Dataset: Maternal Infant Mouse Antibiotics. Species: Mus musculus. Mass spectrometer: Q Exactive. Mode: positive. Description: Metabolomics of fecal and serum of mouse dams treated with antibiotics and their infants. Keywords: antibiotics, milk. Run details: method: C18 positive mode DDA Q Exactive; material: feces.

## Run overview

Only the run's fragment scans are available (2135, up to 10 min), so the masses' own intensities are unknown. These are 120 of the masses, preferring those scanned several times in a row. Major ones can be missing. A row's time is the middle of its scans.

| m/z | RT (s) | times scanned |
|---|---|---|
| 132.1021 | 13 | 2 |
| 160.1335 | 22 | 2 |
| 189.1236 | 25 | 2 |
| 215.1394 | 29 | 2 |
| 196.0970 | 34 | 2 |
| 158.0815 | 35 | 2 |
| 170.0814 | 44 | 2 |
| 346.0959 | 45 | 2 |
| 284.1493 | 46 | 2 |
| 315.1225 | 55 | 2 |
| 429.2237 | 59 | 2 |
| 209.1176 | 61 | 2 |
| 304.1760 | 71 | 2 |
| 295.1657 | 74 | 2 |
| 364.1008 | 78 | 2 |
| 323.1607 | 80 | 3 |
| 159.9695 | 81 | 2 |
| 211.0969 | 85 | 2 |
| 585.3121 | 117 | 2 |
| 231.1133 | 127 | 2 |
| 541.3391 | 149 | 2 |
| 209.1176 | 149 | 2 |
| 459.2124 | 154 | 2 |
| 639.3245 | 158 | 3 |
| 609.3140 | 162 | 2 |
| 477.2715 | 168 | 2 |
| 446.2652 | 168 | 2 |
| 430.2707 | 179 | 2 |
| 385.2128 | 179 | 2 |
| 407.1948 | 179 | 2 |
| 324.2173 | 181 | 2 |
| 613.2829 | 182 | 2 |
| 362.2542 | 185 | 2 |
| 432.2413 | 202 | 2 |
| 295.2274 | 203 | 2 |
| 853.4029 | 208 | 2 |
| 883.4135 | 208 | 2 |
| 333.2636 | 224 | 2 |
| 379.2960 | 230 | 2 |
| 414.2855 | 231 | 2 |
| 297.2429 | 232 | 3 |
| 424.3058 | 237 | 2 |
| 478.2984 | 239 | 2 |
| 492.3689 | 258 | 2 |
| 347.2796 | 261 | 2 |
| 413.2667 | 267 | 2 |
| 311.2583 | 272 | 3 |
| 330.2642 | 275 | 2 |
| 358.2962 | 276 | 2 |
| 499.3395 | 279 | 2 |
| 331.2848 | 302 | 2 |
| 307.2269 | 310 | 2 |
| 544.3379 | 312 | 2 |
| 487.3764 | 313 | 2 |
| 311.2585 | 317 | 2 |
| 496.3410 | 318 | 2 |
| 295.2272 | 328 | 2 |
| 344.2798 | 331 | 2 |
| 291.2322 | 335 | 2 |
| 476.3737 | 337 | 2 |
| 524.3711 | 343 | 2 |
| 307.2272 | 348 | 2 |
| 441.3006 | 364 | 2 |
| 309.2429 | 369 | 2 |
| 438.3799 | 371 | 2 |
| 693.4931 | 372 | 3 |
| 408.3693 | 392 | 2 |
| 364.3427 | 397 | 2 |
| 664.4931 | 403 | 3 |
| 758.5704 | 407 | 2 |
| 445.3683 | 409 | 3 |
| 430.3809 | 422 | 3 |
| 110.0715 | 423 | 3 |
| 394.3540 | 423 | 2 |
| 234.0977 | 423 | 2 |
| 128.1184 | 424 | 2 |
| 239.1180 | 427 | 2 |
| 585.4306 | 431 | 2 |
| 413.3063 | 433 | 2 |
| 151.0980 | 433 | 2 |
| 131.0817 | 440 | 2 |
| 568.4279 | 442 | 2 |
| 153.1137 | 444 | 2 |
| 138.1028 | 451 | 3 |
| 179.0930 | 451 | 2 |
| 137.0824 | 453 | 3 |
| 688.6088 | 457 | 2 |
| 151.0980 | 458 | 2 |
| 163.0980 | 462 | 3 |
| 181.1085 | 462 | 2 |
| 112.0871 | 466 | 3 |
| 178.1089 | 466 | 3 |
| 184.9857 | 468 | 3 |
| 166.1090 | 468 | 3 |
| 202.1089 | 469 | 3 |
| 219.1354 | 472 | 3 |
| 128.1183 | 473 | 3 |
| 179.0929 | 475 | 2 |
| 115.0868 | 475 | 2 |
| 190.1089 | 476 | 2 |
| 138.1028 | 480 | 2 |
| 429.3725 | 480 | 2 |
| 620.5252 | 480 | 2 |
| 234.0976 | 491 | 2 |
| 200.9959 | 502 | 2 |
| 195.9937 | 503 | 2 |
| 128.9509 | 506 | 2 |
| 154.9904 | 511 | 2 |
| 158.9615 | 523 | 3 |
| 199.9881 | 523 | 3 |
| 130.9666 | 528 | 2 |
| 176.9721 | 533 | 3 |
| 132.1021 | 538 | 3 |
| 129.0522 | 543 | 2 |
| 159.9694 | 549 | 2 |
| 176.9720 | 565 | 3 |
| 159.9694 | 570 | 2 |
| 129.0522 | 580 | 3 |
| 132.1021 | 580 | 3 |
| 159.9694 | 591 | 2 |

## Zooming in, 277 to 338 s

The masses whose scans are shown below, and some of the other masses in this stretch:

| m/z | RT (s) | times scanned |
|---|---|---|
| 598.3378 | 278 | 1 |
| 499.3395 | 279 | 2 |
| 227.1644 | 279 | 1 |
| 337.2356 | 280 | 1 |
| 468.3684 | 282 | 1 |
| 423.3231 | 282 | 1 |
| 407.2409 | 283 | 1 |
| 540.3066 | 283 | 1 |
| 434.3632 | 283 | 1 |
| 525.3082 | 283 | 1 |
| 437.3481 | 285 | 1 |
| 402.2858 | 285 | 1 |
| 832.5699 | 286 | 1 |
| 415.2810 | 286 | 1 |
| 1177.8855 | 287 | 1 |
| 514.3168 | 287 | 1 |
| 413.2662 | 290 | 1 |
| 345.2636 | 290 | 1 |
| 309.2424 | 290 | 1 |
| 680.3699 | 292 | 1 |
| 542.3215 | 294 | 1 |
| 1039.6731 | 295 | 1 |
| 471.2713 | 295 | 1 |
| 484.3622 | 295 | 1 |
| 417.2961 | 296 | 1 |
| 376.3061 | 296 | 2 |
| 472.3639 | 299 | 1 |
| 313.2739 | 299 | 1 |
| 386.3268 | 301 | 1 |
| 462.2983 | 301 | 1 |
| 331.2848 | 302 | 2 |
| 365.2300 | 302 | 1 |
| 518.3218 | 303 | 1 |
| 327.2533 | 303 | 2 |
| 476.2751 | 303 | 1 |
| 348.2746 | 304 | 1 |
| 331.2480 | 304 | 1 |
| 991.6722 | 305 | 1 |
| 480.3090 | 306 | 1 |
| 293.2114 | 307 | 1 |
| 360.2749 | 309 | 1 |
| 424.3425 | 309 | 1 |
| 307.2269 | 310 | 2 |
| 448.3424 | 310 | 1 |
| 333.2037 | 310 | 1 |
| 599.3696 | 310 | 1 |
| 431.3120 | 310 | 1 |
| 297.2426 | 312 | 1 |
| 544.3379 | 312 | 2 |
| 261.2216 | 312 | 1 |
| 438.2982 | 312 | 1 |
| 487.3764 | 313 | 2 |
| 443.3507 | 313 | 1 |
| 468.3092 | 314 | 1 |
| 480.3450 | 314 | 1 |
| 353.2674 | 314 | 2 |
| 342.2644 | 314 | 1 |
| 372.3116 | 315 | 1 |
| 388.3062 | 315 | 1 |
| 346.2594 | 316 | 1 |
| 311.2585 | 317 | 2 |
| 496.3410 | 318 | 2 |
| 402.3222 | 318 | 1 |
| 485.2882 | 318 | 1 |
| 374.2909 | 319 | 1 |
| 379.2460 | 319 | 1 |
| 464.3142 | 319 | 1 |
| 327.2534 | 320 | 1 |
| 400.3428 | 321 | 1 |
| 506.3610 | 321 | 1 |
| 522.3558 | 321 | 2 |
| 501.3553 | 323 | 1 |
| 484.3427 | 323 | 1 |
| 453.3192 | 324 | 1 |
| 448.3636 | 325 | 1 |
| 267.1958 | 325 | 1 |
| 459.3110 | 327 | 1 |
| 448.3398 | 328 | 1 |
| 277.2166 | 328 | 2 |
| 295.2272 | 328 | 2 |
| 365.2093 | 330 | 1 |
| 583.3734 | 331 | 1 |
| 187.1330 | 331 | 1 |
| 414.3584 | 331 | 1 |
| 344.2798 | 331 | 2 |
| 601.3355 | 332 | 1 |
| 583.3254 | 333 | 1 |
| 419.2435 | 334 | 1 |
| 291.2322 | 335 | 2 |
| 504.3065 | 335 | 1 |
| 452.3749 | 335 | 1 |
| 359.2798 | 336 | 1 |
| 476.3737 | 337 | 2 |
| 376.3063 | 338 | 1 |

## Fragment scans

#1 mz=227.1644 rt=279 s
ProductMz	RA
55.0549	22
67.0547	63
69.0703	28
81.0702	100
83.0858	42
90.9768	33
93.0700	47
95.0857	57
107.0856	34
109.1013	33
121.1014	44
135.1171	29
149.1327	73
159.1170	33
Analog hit: Dodecanedioic acid | O=C(O)CCCCCCCCCCC(=O)O | [M+H-H2O]+ | delta +14.0157 | +CH2. That gives C13H23O3+. The formula is firmer than the structure.
Peak formulas, by exact mass: 159.1170 C12H15+; 149.1327 C11H17+ (loss of C2H6O3); 135.1171 C10H15+ (loss of C3H8O3); 109.1013 C8H13+ (loss of C5H10O3); 107.0856 C8H11+ (loss of C5H12O3); 95.0857 C7H11+ (loss of C6H12O3); 93.0700 C7H9+ (loss of C6H14O3); 83.0858 C6H11+ (loss of C7H12O3); 81.0702 C6H9+ (loss of C7H14O3); 69.0703 C5H9+ (loss of C8H14O3); 67.0547 C5H7+ (loss of C8H16O3); 55.0549 C4H7+ (loss of C9H16O3)

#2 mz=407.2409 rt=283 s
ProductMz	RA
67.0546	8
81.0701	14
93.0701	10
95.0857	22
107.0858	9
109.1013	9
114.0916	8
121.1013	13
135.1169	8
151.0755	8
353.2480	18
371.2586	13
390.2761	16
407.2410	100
Ion C21H36NaO6+, likely [M+Na]+ of C21H36O6; structure open. This ion alone may not settle the call.
Peak formulas, by exact mass: 407.2410 precursor; 151.0755 C9H11O2+; 135.1169 C10H15+; 109.1013 C8H13+; 107.0858 C8H11+; 95.0857 C7H11+; 93.0701 C7H9+; 81.0701 C6H9+; 67.0546 C5H7+

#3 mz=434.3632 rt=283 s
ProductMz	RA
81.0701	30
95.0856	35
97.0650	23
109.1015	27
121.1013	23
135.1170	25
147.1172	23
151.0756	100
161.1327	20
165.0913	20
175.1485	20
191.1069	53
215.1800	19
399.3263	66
Composition C27H48NO3+; not identified further. Likely class: Steroids and steroid derivatives.
Peak formulas, by exact mass: 399.3263 C27H43O2+ (loss of H2O + NH3); 215.1800 C16H23+; 191.1069 C12H15O2+; 175.1485 C13H19+; 165.0913 C10H13O2+; 161.1327 C12H17+; 151.0756 C9H11O2+; 147.1172 C11H15+; 135.1170 C10H15+; 109.1015 C8H13+; 97.0650 C6H9O+; 95.0856 C7H11+; 81.0701 C6H9+

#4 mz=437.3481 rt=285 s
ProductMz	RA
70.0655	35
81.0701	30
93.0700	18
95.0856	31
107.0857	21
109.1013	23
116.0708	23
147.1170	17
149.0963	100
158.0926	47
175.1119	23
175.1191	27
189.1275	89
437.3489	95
Level 3: C24H44N4O3 | [M+H]+ | FA 18:2 amide of arginine or isomer. The chain is known only by its carbons and double bonds.
Peak formulas, by exact mass: 437.3489 precursor; 189.1275 C13H17O+; 175.1191 C6H15N4O2+; 158.0926 C6H12N3O2+; 149.0963 C10H13O+; 147.1170 C11H15+; 116.0708 C5H10NO2+; 109.1013 C8H13+; 107.0857 C8H11+; 95.0856 C7H11+; 93.0700 C7H9+; 81.0701 C6H9+; 70.0655 C4H8N+

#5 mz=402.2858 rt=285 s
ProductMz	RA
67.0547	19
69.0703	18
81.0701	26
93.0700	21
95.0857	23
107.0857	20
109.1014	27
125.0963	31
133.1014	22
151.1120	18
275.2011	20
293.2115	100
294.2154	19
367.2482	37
Appears at about the same time as scan 2, and the two masses fit one molecule, C21H36O6, as [M+Na]+ there and [M+NH4]+ here. Tentatively the lipid MG 18:3;O2 (C21H36O6, [M+NH4]+).
Peak formulas, by exact mass: 367.2482 C21H35O5+ (loss of H2O + NH3); 293.2115 C18H29O3+; 275.2011 C18H27O2+; 151.1120 C10H15O+; 133.1014 C10H13+; 125.0963 C8H13O+; 109.1014 C8H13+; 107.0857 C8H11+; 95.0857 C7H11+; 93.0700 C7H9+; 81.0701 C6H9+; 69.0703 C5H9+; 67.0547 C5H7+

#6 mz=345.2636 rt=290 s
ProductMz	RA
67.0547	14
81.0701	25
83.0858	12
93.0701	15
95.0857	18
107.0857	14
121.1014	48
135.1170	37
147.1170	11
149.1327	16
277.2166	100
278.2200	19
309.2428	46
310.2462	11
Tentatively the lipid FA 18:1;O3 methyl ester (C19H36O5, [M+H]+).
Peak formulas, by exact mass: 309.2428 C19H33O3+ (loss of 2 H2O); 277.2166 C18H29O2+; 149.1327 C11H17+; 147.1170 C11H15+; 135.1170 C10H15+; 107.0857 C8H11+; 95.0857 C7H11+; 93.0701 C7H9+; 83.0858 C6H11+; 81.0701 C6H9+; 67.0547 C5H7+

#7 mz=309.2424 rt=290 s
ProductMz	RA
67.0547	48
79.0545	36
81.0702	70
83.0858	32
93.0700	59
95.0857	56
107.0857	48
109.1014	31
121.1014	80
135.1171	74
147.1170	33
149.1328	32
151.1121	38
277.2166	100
Comes out with scan 6, and the two masses fit one molecule, C19H36O5, as [M+H]+ there and [M+H-2H2O]+ here. That would make the ion C19H33O3+.
Peak formulas, by exact mass: 277.2166 C18H29O2+ (loss of CH4O); 151.1121 C10H15O+ (loss of C9H18O2); 149.1328 C11H17+ (loss of C8H16O3); 147.1170 C11H15+ (loss of C8H18O3); 135.1171 C10H15+ (loss of C9H18O3); 109.1014 C8H13+; 107.0857 C8H11+; 95.0857 C7H11+; 93.0700 C7H9+; 83.0858 C6H11+; 81.0702 C6H9+; 79.0545 C6H7+; 67.0547 C5H7+

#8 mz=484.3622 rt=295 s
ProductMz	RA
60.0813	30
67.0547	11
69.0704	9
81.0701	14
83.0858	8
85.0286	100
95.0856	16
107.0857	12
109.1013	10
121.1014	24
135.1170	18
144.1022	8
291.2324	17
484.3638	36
CAR 20:2;O2, C27H49NO6, [M+H]+; acylcarnitine by its class-specific fragments.
Peak formulas, by exact mass: 484.3638 precursor; 291.2324 C19H31O2+ (loss of C8H19NO4); 144.1022 C7H14NO2+; 135.1170 C10H15+; 109.1013 C8H13+; 107.0857 C8H11+; 95.0856 C7H11+; 85.0286 C4H5O2+; 83.0858 C6H11+; 81.0701 C6H9+; 69.0704 C5H9+; 67.0547 C5H7+; 60.0813 C3H10N+

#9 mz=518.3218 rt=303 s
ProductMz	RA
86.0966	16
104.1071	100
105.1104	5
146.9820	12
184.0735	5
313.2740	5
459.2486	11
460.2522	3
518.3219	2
C24H50NO7P, seen as [M+Na]+: LPC 16:0. The spectrum gives chain length, not branching or attachment site.
Peak formulas, by exact mass: 518.3219 precursor; 459.2486 C21H41NaO7P+ (loss of C3H9N); 313.2740 C19H37O3+; 146.9820 C2H5NaO4P+; 104.1071 C5H14NO+; 86.0966 C5H12N+

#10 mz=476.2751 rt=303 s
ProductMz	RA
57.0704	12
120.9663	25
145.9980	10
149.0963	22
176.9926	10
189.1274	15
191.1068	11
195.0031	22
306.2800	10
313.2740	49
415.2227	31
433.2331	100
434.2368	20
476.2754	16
[M+Na]+ of C21H44NO7P. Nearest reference: LPE 16:0; the fit is partial. Branching and the place of the chain on the backbone are not determined.
Peak formulas, by exact mass: 476.2754 precursor; 433.2331 C19H39NaO7P+ (loss of C2H5N); 415.2227 C19H37NaO6P+ (loss of C2H7NO); 313.2740 C19H37O3+ (loss of C2H7NNaO4P); 195.0031 C3H9NaO6P+; 176.9926 C3H7NaO5P+; 145.9980 C2H6NNaO3P+; 57.0704 C4H9+

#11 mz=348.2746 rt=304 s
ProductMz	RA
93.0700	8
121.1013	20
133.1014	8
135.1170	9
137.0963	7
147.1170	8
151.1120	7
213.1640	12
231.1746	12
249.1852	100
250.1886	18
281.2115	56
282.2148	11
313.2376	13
Ion C18H38NO5+, likely [M+NH4]+ of C18H34O5; structure open. Likely class: Fatty Acyls.
Structure candidates for C18H34O5 [M+NH4]+, most likely first: COC(=O)CCCCCCCC(O)CCCCCCC(=O)OC (in silico) 11%; COC(=O)CCCCCCCCC(O)CCCCCC(=O)OC (in silico) 3%; other 86%
Peak formulas, by exact mass: 313.2376 C18H33O4+ (loss of H2O + NH3); 281.2115 C17H29O3+; 249.1852 C16H25O2+; 231.1746 C16H23O+; 151.1120 C10H15O+; 147.1170 C11H15+; 137.0963 C9H13O+; 135.1170 C10H15+; 133.1014 C10H13+; 93.0700 C7H9+

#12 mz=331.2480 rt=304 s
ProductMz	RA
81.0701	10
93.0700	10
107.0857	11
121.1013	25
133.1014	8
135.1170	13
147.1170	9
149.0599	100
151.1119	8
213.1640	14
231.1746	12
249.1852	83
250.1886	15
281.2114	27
Comes out with scan 11, and together they fit one molecule, C18H34O5, as [M+NH4]+ there and [M+H]+ here. That would make the ion C18H35O5+.
Structure candidates for C18H34O5 [M+H]+, most likely first: COC(=O)CCCCCCCC(O)CCCCCCC(=O)OC (in silico) 13%; other 87%
Peak formulas, by exact mass: 281.2114 C17H29O3+; 249.1852 C16H25O2+; 231.1746 C16H23O+; 213.1640 C16H21+; 151.1119 C10H15O+; 149.0599 C9H9O2+; 147.1170 C11H15+; 135.1170 C10H15+; 133.1014 C10H13+; 107.0857 C8H11+; 93.0700 C7H9+; 81.0701 C6H9+

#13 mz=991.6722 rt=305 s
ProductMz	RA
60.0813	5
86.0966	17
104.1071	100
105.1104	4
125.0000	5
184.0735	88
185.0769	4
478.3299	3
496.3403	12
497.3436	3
Elutes with scan 9, and together they fit one molecule, C24H50NO7P, as [M+Na]+ there and [2M+H]+ here. That would make the ion C48H101N2O14P2+.
Peak formulas, by exact mass: 496.3403 C24H51NO7P+; 184.0735 C5H15NO4P+; 125.0000 C2H6O4P+; 104.1071 C5H14NO+; 86.0966 C5H12N+; 60.0813 C3H10N+

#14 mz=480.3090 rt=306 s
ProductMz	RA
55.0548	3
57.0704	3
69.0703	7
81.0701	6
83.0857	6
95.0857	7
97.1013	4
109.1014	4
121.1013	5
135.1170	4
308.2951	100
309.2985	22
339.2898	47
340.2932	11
Fragments are those of a lysophosphatidylethanolamine. Mass fits LPE 18:1, C23H46NO7P, as [M+H]+. The chain is known only by its carbons and double bonds.
Peak formulas, by exact mass: 339.2898 C21H39O3+ (loss of C2H8NO4P); 308.2951 C20H38NO+ (loss of C3H9O6P); 109.1014 C8H13+; 97.1013 C7H13+; 95.0857 C7H11+; 83.0857 C6H11+; 81.0701 C6H9+; 69.0703 C5H9+

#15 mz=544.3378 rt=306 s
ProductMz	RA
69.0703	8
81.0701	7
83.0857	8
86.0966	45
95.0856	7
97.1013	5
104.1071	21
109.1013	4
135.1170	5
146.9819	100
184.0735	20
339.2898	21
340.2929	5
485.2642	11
[M+Na]+ of LPC 18:1, C26H52NO7P.
Peak formulas, by exact mass: 485.2642 C23H43NaO7P+ (loss of C3H9N); 339.2898 C21H39O3+; 146.9819 C2H5NaO4P+; 135.1170 C10H15+; 109.1013 C8H13+; 104.1071 C5H14NO+; 97.1013 C7H13+; 95.0856 C7H11+; 86.0966 C5H12N+; 83.0857 C6H11+; 81.0701 C6H9+; 69.0703 C5H9+

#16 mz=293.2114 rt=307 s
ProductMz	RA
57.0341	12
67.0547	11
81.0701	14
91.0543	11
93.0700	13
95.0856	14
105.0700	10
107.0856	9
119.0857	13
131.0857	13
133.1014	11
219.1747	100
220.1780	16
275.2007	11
Composition C18H29O3+; not identified further.
Peak formulas, by exact mass: 275.2007 C18H27O2+ (loss of H2O); 219.1747 C15H23O+ (loss of C3H6O2); 133.1014 C10H13+ (loss of C8H16O3); 131.0857 C10H11+ (loss of C8H18O3); 119.0857 C9H11+ (loss of C9H18O3); 107.0856 C8H11+ (loss of C10H18O3); 105.0700 C8H9+ (loss of C10H20O3); 95.0856 C7H11+ (loss of C11H18O3); 93.0700 C7H9+; 91.0543 C7H7+; 81.0701 C6H9+; 67.0547 C5H7+; 57.0341 C3H5O+

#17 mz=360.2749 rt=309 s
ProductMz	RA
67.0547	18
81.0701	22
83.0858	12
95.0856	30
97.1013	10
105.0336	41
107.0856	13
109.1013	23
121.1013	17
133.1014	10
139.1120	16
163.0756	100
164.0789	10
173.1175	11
Ion C19H38NO5+, likely [M+NH4]+ of C19H34O5; structure open.
Peak formulas, by exact mass: 173.1175 C9H17O3+ (loss of C10H21NO2); 163.0756 C10H11O2+; 139.1120 C9H15O+; 133.1014 C10H13+; 109.1013 C8H13+; 107.0856 C8H11+; 105.0336 C7H5O+; 97.1013 C7H13+; 95.0856 C7H11+; 83.0858 C6H11+; 81.0701 C6H9+; 67.0547 C5H7+

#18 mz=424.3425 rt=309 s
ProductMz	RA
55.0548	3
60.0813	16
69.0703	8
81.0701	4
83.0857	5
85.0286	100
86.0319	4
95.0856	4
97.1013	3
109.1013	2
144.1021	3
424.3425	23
Composition C25H46NO4+; not identified further. Likely class: Fatty Acyls.
Peak formulas, by exact mass: 424.3425 precursor; 85.0286 C4H5O2+; 83.0857 C6H11+; 69.0703 C5H9+; 60.0813 C3H10N+

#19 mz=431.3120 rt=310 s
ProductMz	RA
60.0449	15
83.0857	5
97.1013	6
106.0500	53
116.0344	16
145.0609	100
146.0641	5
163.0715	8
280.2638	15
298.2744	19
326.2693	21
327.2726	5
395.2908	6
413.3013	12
Ion C22H43N2O6+, likely [M+H]+ of C22H42N2O6; structure open. Likely class: Carboxylic acids and derivatives.
Peak formulas, by exact mass: 413.3013 C22H41N2O5+ (loss of H2O); 395.2908 C22H39N2O4+ (loss of 2 H2O); 326.2693 C19H36NO3+ (loss of C3H7NO3); 298.2744 C18H36NO2+ (loss of C4H7NO4); 280.2638 C18H34NO+ (loss of C4H9NO5); 163.0715 C5H11N2O4+; 145.0609 C5H9N2O3+; 116.0344 C4H6NO3+; 106.0500 C3H8NO3+; 97.1013 C7H13+; 83.0857 C6H11+; 60.0449 C2H6NO+

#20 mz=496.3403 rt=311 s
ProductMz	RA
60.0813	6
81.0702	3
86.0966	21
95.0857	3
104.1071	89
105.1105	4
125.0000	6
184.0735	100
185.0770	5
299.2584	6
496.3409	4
Fragments are those of a lysophosphatidylcholine. Mass fits LPC 16:0, C24H50NO7P, as [M+H]+.
Peak formulas, by exact mass: 496.3409 precursor; 299.2584 C18H35O3+ (loss of C6H16NO4P); 184.0735 C5H15NO4P+; 125.0000 C2H6O4P+; 104.1071 C5H14NO+; 86.0966 C5H12N+; 60.0813 C3H10N+

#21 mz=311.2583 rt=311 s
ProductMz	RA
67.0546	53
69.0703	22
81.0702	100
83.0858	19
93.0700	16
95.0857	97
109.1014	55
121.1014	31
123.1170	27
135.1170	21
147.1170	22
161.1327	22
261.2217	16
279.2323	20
Composition C19H35O3+; not identified further. Likely class: Fatty Acyls.
Peak formulas, by exact mass: 279.2323 C18H31O2+ (loss of CH4O); 261.2217 C18H29O+; 161.1327 C12H17+; 147.1170 C11H15+; 135.1170 C10H15+ (loss of C9H20O3); 123.1170 C9H15+ (loss of C10H20O3); 109.1014 C8H13+; 95.0857 C7H11+; 93.0700 C7H9+; 83.0858 C6H11+; 81.0702 C6H9+; 69.0703 C5H9+; 67.0546 C5H7+

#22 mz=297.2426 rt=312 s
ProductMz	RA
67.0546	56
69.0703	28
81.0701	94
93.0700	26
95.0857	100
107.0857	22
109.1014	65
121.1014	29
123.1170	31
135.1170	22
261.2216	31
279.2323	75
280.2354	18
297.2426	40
Composition C18H33O3+; not identified further.
Peak formulas, by exact mass: 297.2426 precursor; 279.2323 C18H31O2+ (loss of H2O); 261.2216 C18H29O+ (loss of 2 H2O); 135.1170 C10H15+ (loss of C8H18O3); 123.1170 C9H15+ (loss of C9H18O3); 109.1014 C8H13+ (loss of C10H20O3); 107.0857 C8H11+ (loss of C10H22O3); 95.0857 C7H11+; 93.0700 C7H9+; 81.0701 C6H9+; 69.0703 C5H9+; 67.0546 C5H7+

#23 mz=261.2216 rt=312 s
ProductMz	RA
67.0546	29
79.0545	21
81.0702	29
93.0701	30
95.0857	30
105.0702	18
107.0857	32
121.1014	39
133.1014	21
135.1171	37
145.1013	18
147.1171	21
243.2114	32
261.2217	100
Composition C18H29O+; not identified further.
Peak formulas, by exact mass: 261.2217 precursor; 243.2114 C18H27+ (loss of H2O); 147.1171 C11H15+ (loss of C7H14O); 145.1013 C11H13+ (loss of C7H16O); 135.1171 C10H15+ (loss of C8H14O); 133.1014 C10H13+ (loss of C8H16O); 107.0857 C8H11+ (loss of C10H18O); 105.0702 C8H9+ (loss of C10H20O); 95.0857 C7H11+ (loss of C11H18O); 93.0701 C7H9+ (loss of C11H20O); 81.0702 C6H9+ (loss of C12H20O); 79.0545 C6H7+ (loss of C12H22O); 67.0546 C5H7+ (loss of C13H22O)

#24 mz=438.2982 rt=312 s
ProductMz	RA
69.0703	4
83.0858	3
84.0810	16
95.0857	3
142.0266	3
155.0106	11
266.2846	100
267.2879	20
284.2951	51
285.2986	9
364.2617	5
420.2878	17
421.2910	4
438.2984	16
Lipid LPE O-16:1 (C21H44NO6P, [M+H]+), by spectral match.
Peak formulas, by exact mass: 438.2984 precursor; 420.2878 C21H43NO5P+ (loss of H2O); 364.2617 C18H39NO4P+ (loss of C3H6O2); 284.2951 C18H38NO+ (loss of C3H7O5P); 266.2846 C18H36N+ (loss of C3H9O6P); 155.0106 C3H8O5P+; 142.0266 C2H9NO4P+; 95.0857 C7H11+; 84.0810 C5H10N+; 83.0858 C6H11+

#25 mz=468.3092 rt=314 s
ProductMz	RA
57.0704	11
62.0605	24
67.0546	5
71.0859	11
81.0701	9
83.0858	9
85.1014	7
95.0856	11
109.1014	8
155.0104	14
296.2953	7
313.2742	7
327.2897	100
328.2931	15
Lipid: LPE 17:0 (C22H46NO7P, [M+H]+).
Peak formulas, by exact mass: 327.2897 C20H39O3+ (loss of C2H8NO4P); 313.2742 C19H37O3+ (loss of C3H10NO4P); 296.2953 C19H38NO+ (loss of C3H9O6P); 155.0104 C3H8O5P+; 109.1014 C8H13+; 95.0856 C7H11+; 85.1014 C6H13+; 83.0858 C6H11+; 81.0701 C6H9+; 71.0859 C5H11+; 67.0546 C5H7+; 62.0605 C2H8NO+; 57.0704 C4H9+

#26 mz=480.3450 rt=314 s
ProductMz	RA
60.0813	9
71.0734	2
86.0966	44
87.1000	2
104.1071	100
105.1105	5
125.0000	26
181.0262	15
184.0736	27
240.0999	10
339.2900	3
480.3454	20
Composition C24H51NO6P+; not identified further. Likely class: Glycerophospholipids.
Peak formulas, by exact mass: 480.3454 precursor; 240.0999 C8H19NO5P+; 184.0736 C5H15NO4P+; 181.0262 C5H10O5P+; 125.0000 C2H6O4P+; 104.1071 C5H14NO+; 86.0966 C5H12N+; 60.0813 C3H10N+

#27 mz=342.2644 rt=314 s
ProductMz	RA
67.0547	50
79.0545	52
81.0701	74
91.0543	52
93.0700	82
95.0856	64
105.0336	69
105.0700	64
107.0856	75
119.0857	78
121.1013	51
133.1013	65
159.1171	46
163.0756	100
Composition C19H36NO4+; not identified further.
Peak formulas, by exact mass: 163.0756 C10H11O2+; 159.1171 C12H15+; 133.1013 C10H13+; 119.0857 C9H11+; 107.0856 C8H11+; 105.0700 C8H9+; 105.0336 C7H5O+; 95.0856 C7H11+; 93.0700 C7H9+; 91.0543 C7H7+; 81.0701 C6H9+; 79.0545 C6H7+; 67.0547 C5H7+

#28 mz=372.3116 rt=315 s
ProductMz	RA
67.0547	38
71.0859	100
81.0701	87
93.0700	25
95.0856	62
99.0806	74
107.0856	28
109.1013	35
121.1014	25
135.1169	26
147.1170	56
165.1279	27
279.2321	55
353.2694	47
Composition C21H42NO4+; not identified further. Likely class: Fatty Acyls.
Peak formulas, by exact mass: 279.2321 C18H31O2+; 165.1279 C11H17O+; 147.1170 C11H15+; 135.1169 C10H15+; 109.1013 C8H13+; 107.0856 C8H11+; 99.0806 C6H11O+; 95.0856 C7H11+; 93.0700 C7H9+; 81.0701 C6H9+; 71.0859 C5H11+; 67.0547 C5H7+

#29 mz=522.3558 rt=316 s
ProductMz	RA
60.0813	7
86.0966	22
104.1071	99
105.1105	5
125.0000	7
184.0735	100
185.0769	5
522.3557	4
Lipid: LPC 18:1 (C26H52NO7P, [M+H]+). Double-bond position and branching are not determined.
Peak formulas, by exact mass: 522.3557 precursor; 184.0735 C5H15NO4P+; 125.0000 C2H6O4P+; 104.1071 C5H14NO+; 86.0966 C5H12N+; 60.0813 C3H10N+

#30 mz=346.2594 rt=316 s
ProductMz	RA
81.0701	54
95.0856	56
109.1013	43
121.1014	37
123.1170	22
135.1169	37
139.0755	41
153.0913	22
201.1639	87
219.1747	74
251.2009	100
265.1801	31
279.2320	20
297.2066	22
Ion C18H36NO5+, likely [M+NH4]+ of C18H32O5; structure open.
Peak formulas, by exact mass: 297.2066 C17H29O4+; 265.1801 C16H25O3+; 251.2009 C16H27O2+; 219.1747 C15H23O+; 201.1639 C15H21+; 153.0913 C9H13O2+; 139.0755 C8H11O2+; 135.1169 C10H15+; 123.1170 C9H15+; 109.1013 C8H13+; 95.0856 C7H11+; 81.0701 C6H9+

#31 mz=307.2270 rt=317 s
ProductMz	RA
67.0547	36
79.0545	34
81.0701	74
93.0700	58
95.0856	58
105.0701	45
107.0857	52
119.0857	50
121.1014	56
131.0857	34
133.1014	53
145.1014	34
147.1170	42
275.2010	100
Comes out with scan 17, and the two masses fit one molecule, C19H34O5, as [M+NH4]+ there and [M+H-2H2O]+ here. The ion is then C19H31O3+.
Peak formulas, by exact mass: 275.2010 C18H27O2+ (loss of CH4O); 147.1170 C11H15+ (loss of C8H16O3); 145.1014 C11H13+ (loss of C8H18O3); 133.1014 C10H13+ (loss of C9H18O3); 131.0857 C10H11+ (loss of C9H20O3); 119.0857 C9H11+ (loss of C10H20O3); 107.0857 C8H11+; 105.0701 C8H9+; 95.0856 C7H11+; 93.0700 C7H9+; 81.0701 C6H9+; 79.0545 C6H7+; 67.0547 C5H7+

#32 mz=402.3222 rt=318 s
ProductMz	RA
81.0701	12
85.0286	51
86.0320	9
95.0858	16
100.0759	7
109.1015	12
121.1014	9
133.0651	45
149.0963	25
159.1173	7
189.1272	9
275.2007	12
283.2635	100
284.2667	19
[M+H]+ of CAR 15:0;O, C22H43NO5 (rule-based lipid annotation).
Peak formulas, by exact mass: 283.2635 C18H35O2+ (loss of C4H9NO3); 189.1272 C13H17O+; 159.1173 C12H15+; 149.0963 C10H13O+; 133.0651 C9H9O+; 109.1015 C8H13+; 100.0759 C5H10NO+; 95.0858 C7H11+; 85.0286 C4H5O2+; 81.0701 C6H9+

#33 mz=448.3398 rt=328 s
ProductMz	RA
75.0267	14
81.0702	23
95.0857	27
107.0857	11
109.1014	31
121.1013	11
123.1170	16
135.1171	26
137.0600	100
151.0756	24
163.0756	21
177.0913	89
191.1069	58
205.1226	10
Composition C25H47NNaO4+; not identified further. Likely class: Fatty Acyls. This ion alone may not settle the call.
Peak formulas, by exact mass: 205.1226 C13H17O2+; 191.1069 C12H15O2+; 177.0913 C11H13O2+; 163.0756 C10H11O2+; 151.0756 C9H11O2+; 137.0600 C8H9O2+; 135.1171 C10H15+; 123.1170 C9H15+; 109.1014 C8H13+; 107.0857 C8H11+; 95.0857 C7H11+; 81.0702 C6H9+

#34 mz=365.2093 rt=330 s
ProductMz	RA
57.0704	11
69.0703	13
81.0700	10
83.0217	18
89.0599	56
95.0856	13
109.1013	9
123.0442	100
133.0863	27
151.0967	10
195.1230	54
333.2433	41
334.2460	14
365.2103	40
Composition C19H34KO4+; not identified further. This ion alone may not settle the call.
Peak formulas, by exact mass: 365.2103 precursor; 151.0967 C6H15O4+; 123.0442 C7H7O2+; 109.1013 C8H13+; 95.0856 C7H11+; 81.0700 C6H9+; 69.0703 C5H9+; 57.0704 C4H9+

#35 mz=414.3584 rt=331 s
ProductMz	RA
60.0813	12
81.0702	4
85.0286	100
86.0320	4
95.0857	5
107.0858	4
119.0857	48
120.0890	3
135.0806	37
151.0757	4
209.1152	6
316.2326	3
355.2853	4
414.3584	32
[M+H]+ of CAR 17:0, C24H47NO4 (rule-based lipid annotation).
Peak formulas, by exact mass: 414.3584 precursor; 135.0806 C9H11O+; 119.0857 C9H11+; 95.0857 C7H11+; 85.0286 C4H5O2+; 60.0813 C3H10N+

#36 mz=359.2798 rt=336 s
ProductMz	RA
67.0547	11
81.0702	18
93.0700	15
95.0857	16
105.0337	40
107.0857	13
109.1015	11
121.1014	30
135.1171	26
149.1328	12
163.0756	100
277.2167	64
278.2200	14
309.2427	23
Ion C20H39O5+, likely [M+H]+ of C20H38O5; structure open. Likely class: Fatty Acyls.
Peak formulas, by exact mass: 309.2427 C19H33O3+; 277.2167 C18H29O2+; 163.0756 C10H11O2+; 149.1328 C11H17+; 135.1171 C10H15+; 109.1015 C8H13+; 107.0857 C8H11+; 105.0337 C7H5O+; 95.0857 C7H11+; 93.0700 C7H9+; 81.0702 C6H9+; 67.0547 C5H7+

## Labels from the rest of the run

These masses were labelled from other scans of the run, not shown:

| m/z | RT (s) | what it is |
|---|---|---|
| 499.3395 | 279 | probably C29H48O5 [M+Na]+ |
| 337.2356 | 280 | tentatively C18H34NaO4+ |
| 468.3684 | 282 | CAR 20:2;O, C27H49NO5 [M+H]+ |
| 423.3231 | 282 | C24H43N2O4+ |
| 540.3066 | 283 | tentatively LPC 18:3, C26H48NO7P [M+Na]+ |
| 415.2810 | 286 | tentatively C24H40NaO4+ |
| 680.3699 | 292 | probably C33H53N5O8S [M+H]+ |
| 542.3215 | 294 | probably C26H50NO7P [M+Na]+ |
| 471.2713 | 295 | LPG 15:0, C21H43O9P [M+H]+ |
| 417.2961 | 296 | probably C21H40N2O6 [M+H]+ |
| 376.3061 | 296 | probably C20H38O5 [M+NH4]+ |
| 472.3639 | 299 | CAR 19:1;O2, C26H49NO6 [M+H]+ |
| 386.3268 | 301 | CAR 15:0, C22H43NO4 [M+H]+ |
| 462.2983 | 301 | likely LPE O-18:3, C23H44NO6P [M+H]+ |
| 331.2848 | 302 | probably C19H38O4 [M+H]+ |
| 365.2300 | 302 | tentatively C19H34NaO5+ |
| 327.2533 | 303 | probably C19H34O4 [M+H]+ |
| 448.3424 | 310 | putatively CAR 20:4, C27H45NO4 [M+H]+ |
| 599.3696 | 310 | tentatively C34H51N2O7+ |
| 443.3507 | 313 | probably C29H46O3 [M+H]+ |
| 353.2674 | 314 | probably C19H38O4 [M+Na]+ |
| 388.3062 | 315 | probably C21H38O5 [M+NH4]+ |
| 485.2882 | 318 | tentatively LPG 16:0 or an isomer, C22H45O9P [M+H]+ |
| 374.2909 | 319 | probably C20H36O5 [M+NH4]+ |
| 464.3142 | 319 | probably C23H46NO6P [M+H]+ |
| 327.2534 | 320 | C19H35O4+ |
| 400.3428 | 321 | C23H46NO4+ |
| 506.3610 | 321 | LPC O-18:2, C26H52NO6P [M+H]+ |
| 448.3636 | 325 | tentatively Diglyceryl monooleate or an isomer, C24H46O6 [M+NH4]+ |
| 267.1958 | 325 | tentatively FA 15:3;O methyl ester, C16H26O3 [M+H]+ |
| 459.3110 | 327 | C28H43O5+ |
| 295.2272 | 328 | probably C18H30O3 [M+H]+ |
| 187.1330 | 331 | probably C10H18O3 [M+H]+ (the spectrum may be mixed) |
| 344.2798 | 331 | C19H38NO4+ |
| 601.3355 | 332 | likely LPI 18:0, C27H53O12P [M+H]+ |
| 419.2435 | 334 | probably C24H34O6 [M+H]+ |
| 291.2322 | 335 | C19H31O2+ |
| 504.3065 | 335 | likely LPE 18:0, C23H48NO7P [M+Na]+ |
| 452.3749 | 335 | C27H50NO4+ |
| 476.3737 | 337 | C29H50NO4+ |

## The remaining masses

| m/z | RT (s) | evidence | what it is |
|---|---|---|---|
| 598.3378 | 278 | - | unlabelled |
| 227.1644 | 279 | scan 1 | C13H23O3+ |
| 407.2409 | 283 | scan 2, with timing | probably [M+Na]+ of the molecule that gives 402.2858 (tentatively MG 18:3;O2) |
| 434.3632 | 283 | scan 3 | C27H48NO3+ |
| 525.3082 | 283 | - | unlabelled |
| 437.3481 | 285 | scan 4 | tentatively FA 18:2 amide of arginine or an isomer, C24H44N4O3 [M+H]+ |
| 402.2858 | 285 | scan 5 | tentatively MG 18:3;O2, C21H36O6 [M+NH4]+ |
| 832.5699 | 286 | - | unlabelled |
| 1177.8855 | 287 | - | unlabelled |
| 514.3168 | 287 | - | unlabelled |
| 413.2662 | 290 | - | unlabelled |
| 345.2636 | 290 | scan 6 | tentatively FA 18:1;O3 methyl ester, C19H36O5 [M+H]+ |
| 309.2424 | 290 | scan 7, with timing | probably [M+H-2H2O]+ of the molecule that gives 345.2636 (tentatively FA 18:1;O3 methyl ester) |
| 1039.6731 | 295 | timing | probably [2M+H]+ of the molecule that gives 542.3215 (C26H50NO7P) |
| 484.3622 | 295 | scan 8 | CAR 20:2;O2, C27H49NO6 [M+H]+ |
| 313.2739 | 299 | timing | probably [M+H-H2O]+ of the molecule that gives 331.2848 (C19H38O4) |
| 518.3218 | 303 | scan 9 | putatively LPC 16:0, C24H50NO7P [M+Na]+ |
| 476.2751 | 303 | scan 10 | tentatively LPE 16:0 or an isomer, C21H44NO7P [M+Na]+ |
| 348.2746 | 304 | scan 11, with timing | probably [M+NH4]+ of the molecule that gives 331.2480 (C18H34O5) |
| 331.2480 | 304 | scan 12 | probably C18H34O5 [M+H]+ |
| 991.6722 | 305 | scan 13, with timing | probably [2M+H]+ of the molecule that gives 518.3218 (putatively LPC 16:0) |
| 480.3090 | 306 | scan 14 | LPE 18:1, C23H46NO7P [M+H]+ |
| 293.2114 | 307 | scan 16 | C18H29O3+ |
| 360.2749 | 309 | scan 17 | probably C19H34O5 [M+NH4]+ |
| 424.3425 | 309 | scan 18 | C25H46NO4+ |
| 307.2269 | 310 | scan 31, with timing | probably [M+H-2H2O]+ of the molecule that gives 360.2749 (C19H34O5) |
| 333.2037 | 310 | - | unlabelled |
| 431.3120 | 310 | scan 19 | probably C22H42N2O6 [M+H]+ |
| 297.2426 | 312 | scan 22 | C18H33O3+ |
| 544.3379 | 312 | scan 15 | LPC 18:1, C26H52NO7P [M+Na]+ |
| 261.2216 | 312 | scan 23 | C18H29O+ |
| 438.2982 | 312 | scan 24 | putatively LPE O-16:1, C21H44NO6P [M+H]+ |
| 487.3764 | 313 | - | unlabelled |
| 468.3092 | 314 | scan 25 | LPE 17:0, C22H46NO7P [M+H]+ |
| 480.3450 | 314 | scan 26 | C24H51NO6P+ |
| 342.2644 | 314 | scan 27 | C19H36NO4+ |
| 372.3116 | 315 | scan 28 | C21H42NO4+ |
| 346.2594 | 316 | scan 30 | probably C18H32O5 [M+NH4]+ |
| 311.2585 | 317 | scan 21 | C19H35O3+ |
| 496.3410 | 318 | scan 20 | LPC 16:0, C24H50NO7P [M+H]+ |
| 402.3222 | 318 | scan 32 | CAR 15:0;O, C22H43NO5 [M+H]+ |
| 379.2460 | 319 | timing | probably [M+Na]+ of the molecule that gives 374.2909 (C20H36O5) |
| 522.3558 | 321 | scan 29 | LPC 18:1, C26H52NO7P [M+H]+ |
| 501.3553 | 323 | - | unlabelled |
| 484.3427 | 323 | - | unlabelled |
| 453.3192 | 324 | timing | probably [M+Na]+ of the molecule that gives 448.3636 (tentatively Diglyceryl monooleate or an isomer) |
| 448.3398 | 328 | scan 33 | probably C25H47NNaO4+ |
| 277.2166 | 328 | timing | probably [M+H-H2O]+ of the molecule that gives 295.2272 (C18H30O3) |
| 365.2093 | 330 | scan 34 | probably C19H34KO4+ |
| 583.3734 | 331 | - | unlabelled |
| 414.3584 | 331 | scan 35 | CAR 17:0, C24H47NO4 [M+H]+ |
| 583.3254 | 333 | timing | probably [M+H-H2O]+ of the molecule that gives 601.3355 (likely LPI 18:0) |
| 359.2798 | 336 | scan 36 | probably C20H38O5 [M+H]+ |
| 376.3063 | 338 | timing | probably [M+NH4]+ of the molecule that gives 359.2798 (C20H38O5) |

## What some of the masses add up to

- At 285 s, 2 masses probably come from one molecule, tentatively MG 18:3;O2 (C21H36O6): 402.2858 [M+NH4]+ and 407.2409 [M+Na]+.
- At 290 s, 2 masses probably come from one molecule, tentatively FA 18:1;O3 methyl ester (C19H36O5): 345.2636 [M+H]+ and 309.2424 [M+H-2H2O]+.
- At 294 s, 2 masses probably come from one molecule, C26H50NO7P: 542.3215 [M+Na]+ and 1039.6731 [2M+H]+.
- At 302 s, 2 masses probably come from one molecule, C19H38O4: 331.2848 [M+H]+ and 313.2739 [M+H-H2O]+.
- At 303 s, 2 masses probably come from one molecule, putatively LPC 16:0 (C24H50NO7P): 518.3218 [M+Na]+ and 991.6722 [2M+H]+.
- At 304 s, 2 masses probably come from one molecule, C18H34O5: 331.2480 [M+H]+ and 348.2746 [M+NH4]+.
- At 309 s, 2 masses probably come from one molecule, C19H34O5: 360.2749 [M+NH4]+ and 307.2269 [M+H-2H2O]+.
- At 319 s, 2 masses probably come from one molecule, C20H36O5: 374.2909 [M+NH4]+ and 379.2460 [M+Na]+.
- At 325 s, 2 masses probably come from one molecule, tentatively Diglyceryl monooleate or an isomer (C24H46O6): 448.3636 [M+NH4]+ and 453.3192 [M+Na]+.
- At 328 s, 2 masses probably come from one molecule, C18H30O3: 295.2272 [M+H]+ and 277.2166 [M+H-H2O]+.
- At 332 s, 2 masses probably come from one molecule, likely LPI 18:0 (C27H53O12P): 601.3355 [M+H]+ and 583.3254 [M+H-H2O]+.
- At 336 s, 2 masses probably come from one molecule, C20H38O5: 359.2798 [M+H]+ and 376.3063 [M+NH4]+.